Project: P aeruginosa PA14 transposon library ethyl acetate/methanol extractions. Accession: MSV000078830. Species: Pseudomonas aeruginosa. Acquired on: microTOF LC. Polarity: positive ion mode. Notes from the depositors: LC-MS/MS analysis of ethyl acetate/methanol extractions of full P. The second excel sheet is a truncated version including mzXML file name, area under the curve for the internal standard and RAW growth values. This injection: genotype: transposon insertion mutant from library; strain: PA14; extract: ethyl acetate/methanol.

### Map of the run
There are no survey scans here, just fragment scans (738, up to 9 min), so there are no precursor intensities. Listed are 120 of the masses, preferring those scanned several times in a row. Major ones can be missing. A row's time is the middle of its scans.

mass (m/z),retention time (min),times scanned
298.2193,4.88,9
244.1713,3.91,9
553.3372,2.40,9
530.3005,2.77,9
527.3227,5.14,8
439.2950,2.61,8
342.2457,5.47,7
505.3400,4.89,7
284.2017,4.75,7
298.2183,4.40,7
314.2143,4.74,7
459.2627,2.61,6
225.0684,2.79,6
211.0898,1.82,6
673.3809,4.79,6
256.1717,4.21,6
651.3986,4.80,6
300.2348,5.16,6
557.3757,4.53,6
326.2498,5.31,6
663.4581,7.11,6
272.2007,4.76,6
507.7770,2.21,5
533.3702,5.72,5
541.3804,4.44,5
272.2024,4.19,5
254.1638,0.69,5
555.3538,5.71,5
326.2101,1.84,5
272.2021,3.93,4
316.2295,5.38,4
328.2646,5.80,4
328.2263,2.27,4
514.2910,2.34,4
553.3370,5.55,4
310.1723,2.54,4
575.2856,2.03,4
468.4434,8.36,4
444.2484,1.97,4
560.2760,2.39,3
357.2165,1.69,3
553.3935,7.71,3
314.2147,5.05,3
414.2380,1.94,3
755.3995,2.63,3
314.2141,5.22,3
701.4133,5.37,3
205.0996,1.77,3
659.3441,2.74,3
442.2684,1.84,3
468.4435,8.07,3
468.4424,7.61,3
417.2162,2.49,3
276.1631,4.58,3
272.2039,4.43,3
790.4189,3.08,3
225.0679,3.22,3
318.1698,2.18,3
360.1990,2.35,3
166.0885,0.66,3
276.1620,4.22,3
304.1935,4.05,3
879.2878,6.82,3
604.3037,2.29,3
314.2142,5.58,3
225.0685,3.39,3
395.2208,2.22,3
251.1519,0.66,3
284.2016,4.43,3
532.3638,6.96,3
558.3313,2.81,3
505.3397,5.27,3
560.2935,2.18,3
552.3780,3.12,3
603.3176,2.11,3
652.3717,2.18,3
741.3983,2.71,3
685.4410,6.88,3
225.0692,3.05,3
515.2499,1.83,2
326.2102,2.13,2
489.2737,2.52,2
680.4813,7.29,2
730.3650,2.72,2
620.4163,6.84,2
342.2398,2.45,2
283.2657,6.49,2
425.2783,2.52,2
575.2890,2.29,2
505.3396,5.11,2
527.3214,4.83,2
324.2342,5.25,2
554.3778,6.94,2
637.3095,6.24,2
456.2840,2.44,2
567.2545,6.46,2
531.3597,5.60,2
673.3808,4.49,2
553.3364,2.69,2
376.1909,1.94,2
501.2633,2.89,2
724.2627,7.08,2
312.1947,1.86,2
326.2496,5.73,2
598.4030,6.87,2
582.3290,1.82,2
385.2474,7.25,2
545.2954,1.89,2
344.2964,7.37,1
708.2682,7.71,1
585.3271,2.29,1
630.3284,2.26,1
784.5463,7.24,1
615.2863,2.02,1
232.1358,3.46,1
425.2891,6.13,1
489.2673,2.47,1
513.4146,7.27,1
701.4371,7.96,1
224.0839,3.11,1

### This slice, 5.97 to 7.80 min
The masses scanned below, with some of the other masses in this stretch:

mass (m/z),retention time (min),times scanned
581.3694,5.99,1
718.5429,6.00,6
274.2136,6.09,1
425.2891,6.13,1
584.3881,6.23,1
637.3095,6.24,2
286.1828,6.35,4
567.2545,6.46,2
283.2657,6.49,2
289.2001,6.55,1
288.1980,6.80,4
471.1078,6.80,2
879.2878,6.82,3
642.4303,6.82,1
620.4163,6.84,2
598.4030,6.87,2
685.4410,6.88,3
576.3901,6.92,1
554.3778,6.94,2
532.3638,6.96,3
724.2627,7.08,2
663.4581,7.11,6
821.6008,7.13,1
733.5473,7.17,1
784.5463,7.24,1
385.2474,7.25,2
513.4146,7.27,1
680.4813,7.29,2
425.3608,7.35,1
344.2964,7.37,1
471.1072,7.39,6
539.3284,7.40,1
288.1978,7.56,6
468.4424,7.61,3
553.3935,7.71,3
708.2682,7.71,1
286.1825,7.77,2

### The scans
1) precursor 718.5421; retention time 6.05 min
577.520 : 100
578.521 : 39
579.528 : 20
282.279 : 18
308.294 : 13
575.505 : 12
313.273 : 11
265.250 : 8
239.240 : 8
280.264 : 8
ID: Ion C39H77NO8P+, likely [M+H]+ of C39H76NO8P; structure open.
Peak assignments: m/z 577.520 C37H69O4+; m/z 575.505 C37H67O4+; m/z 313.273 C19H37O3+; m/z 308.294 C20H38NO+; m/z 282.279 C18H36NO+; m/z 280.264 C18H34NO+; m/z 265.250 C18H33O+

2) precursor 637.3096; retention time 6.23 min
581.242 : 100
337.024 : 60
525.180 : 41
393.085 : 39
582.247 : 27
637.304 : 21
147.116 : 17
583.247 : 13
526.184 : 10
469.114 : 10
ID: Best ion formula, uncertain: C33H51O8P2+.
Peak assignments: m/z 637.304 precursor; m/z 581.242 C29H43O8P2+; m/z 525.180 C25H35O8P2+; m/z 469.114 C21H27O8P2+; m/z 393.085 C15H23O8P2+; m/z 147.116 C11H15+
Structure candidates for C33H50O8P2 [M+H]+, most likely first: CC(C)(C)c1ccc(OP2(=O)OCC3(CO2)COP(=O)(Oc2ccc(C(C)(C)C)cc2C(C)(C)C)OC3)c(C(C)(C)C)c1 (0.47); something else (0.53)

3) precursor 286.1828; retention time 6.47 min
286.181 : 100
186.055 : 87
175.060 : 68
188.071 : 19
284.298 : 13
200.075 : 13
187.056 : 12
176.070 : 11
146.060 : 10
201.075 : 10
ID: Best ion formula, uncertain: C18H24NO2+.
Peak assignments: m/z 286.181 precursor; m/z 188.071 C11H10NO2+; m/z 186.055 C11H8NO2+; m/z 176.070 C10H10NO2+; m/z 146.060 C9H8NO+
Structure candidates for C18H23NO2 [M+H]+, most likely first: 1-hydroxy-2-(non-1-en-1-yl)quinolin-4-one, CCCCCCCC=Cc1cc(=O)c2ccccc2n1O (0.22); 1-hydroxy-2-[(E)-non-2-enyl]quinolin-4-one, CCCCCCC=CCc1cc(=O)c2ccccc2n1O (0.03); something else (0.75)

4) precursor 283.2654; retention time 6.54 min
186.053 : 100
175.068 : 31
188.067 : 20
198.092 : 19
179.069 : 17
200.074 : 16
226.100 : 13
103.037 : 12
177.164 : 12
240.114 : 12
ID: Best ion formula, uncertain: C18H35O2+. This scan alone may not settle the call. Some main peaks are unassigned, so the spectrum may be mixed.

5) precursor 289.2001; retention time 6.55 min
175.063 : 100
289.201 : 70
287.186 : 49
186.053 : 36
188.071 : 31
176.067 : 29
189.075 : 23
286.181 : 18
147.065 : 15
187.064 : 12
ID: Best ion formula, uncertain: C18H26NO2+. The selected precursor is its M+1 isotope peak.

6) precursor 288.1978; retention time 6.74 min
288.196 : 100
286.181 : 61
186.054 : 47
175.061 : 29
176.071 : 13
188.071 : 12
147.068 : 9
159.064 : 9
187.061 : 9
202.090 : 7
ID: Ion formula C18H26NO2+; adduct and structure open.

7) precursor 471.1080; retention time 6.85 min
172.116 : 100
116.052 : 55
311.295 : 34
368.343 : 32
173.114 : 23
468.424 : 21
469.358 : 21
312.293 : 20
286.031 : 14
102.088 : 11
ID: Best ion formula, uncertain: C26H16N4NaO4+. Another ion of the same compound would help confirm this. Some main peaks are unassigned, so the spectrum may be mixed.

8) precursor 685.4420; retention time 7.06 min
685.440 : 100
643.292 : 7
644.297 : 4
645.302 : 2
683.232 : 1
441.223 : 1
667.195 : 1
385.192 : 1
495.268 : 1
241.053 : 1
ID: Best ion formula, uncertain: C42H63NaO4P+. Another ion of the same compound would help confirm this.

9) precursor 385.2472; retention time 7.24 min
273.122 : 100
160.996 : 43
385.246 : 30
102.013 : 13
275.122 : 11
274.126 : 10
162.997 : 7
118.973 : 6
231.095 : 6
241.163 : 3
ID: Ion C19H37N4S2+, likely [M+H]+ of C19H36N4S2; structure open.
Peak assignments: m/z 385.246 precursor; m/z 273.122 C11H21N4S2+; m/z 118.973 C2H3N2S2+
Structure candidates for C19H36N4S2 [M+H]+, most likely first: 4,6-bis(octylsulfanyl)-1,3,5-triazin-2-amine, CCCCCCCCSc1nc(N)nc(SCCCCCCCC)n1 (0.23); 6-(dioctylamino)-1H-1,3,5-triazine-2,4-dithione, CCCCCCCCN(CCCCCCCC)c1nc(=S)[nH]c(=S)[nH]1 (0.09); CCCCC(CC)CSc1nc(N)nc(SCC(CC)CCCC)n1 (in silico) (0.07); 6-[bis(2-ethylhexyl)amino]-1H-1,3,5-triazine-2,4-dithione, CCCCC(CC)CN(CC(CC)CCCC)c1nc(=S)[nH]c(=S)[nH]1 (0.03); something else (0.58)

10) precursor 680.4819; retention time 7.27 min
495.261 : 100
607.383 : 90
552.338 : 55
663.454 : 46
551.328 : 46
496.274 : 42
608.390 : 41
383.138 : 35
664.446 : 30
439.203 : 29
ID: Best ion formula, uncertain: C42H67NO4P+. Class: Organic phosphoric acids and derivatives.
Peak assignments: m/z 664.446 C41H63NO4P+; m/z 663.454 C42H64O4P+; m/z 608.390 C37H55NO4P+; m/z 551.328 C34H48O4P+; m/z 495.261 C30H40O4P+; m/z 439.203 C26H32O4P+; m/z 383.138 C22H24O4P+

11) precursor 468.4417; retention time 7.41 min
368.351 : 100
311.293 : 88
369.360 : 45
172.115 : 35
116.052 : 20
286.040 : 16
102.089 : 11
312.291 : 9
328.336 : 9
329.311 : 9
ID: Best ion formula, uncertain: C29H58NO3+. This scan alone may not settle the call.
Peak assignments: m/z 368.351 C23H46NO2+; m/z 312.291 C19H38NO2+; m/z 311.293 C20H39O2+

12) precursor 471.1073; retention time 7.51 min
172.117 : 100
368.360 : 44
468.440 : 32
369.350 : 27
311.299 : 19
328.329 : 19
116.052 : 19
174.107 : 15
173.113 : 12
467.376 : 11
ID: Best ion formula, uncertain: C26H16N4NaO4+. Another ion of the same compound would help confirm this. Some main peaks are unassigned, so the spectrum may be mixed.

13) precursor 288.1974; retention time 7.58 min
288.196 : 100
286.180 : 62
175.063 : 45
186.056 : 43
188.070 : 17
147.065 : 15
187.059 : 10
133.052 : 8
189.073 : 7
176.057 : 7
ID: Ion formula C18H26NO2+; adduct and structure open.

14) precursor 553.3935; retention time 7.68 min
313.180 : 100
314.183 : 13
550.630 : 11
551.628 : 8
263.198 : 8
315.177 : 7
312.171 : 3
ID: Best ion formula, uncertain: C30H58NaO5S+.
Structure candidates for C30H58O5S [M+Na]+, most likely first: Didodecyl 3,3'-sulphinylbispropionate, CCCCCCCCCCCCOC(=O)CC[S+]([O-])CCC(=O)OCCCCCCCCCCCC (0.37); something else (0.63)

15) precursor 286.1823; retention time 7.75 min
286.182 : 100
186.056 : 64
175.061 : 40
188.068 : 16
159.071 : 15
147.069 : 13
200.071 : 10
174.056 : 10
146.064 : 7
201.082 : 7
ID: Probably not a sample metabolite as such: calcium adduct ion, CaC15H29NNa+.

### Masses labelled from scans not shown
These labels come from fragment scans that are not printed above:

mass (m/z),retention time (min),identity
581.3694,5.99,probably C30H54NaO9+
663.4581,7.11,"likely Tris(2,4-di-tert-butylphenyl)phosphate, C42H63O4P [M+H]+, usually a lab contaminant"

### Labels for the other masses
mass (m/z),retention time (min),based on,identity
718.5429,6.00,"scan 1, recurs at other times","probably C39H76NO8P [M+H]+ (perhaps background, or a peak's tail)"
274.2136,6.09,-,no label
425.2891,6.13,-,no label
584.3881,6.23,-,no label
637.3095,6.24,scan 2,tentatively C33H51O8P2+
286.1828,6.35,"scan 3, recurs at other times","tentatively C18H24NO2+ (perhaps background, or a peak's tail)"
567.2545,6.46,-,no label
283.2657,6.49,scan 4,tentatively C18H35O2+ (the spectrum may be mixed)
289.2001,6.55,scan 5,perhaps an isotope peak of C18H26NO2+
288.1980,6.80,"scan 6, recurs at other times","probably C18H26NO2+ (perhaps background, or a peak's tail)"
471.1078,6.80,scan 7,tentatively C26H16N4NaO4+ (the spectrum may be mixed)
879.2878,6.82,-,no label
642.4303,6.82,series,"probably a PEG-type polymer or detergent, one of a series 44.026 Da apart in neutral mass"
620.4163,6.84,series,"probably a PEG-type polymer or detergent, one of a series 44.026 Da apart in neutral mass"
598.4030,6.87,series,"probably a PEG-type polymer or detergent, one of a series 44.026 Da apart in neutral mass"
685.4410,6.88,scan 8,tentatively C42H63NaO4P+
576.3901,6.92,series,"probably a PEG-type polymer or detergent, one of a series 44.026 Da apart in neutral mass"
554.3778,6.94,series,"probably a PEG-type polymer or detergent, one of a series 44.026 Da apart in neutral mass"
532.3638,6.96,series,"probably a PEG-type polymer or detergent, one of a series 44.026 Da apart in neutral mass"
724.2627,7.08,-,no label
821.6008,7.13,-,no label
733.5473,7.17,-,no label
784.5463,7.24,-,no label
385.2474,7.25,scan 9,probably C19H36N4S2 [M+H]+
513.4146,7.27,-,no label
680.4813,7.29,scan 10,tentatively C42H67NO4P+
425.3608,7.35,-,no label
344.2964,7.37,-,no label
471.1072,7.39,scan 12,tentatively C26H16N4NaO4+ (the spectrum may be mixed)
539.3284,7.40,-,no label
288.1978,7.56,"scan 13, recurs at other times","probably C18H26NO2+ (perhaps background, or a peak's tail)"
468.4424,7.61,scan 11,tentatively C29H58NO3+
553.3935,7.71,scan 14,tentatively C30H58NaO5S+
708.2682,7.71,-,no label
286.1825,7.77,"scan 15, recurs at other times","probably a calcium adduct ion (perhaps background, or a peak's tail)"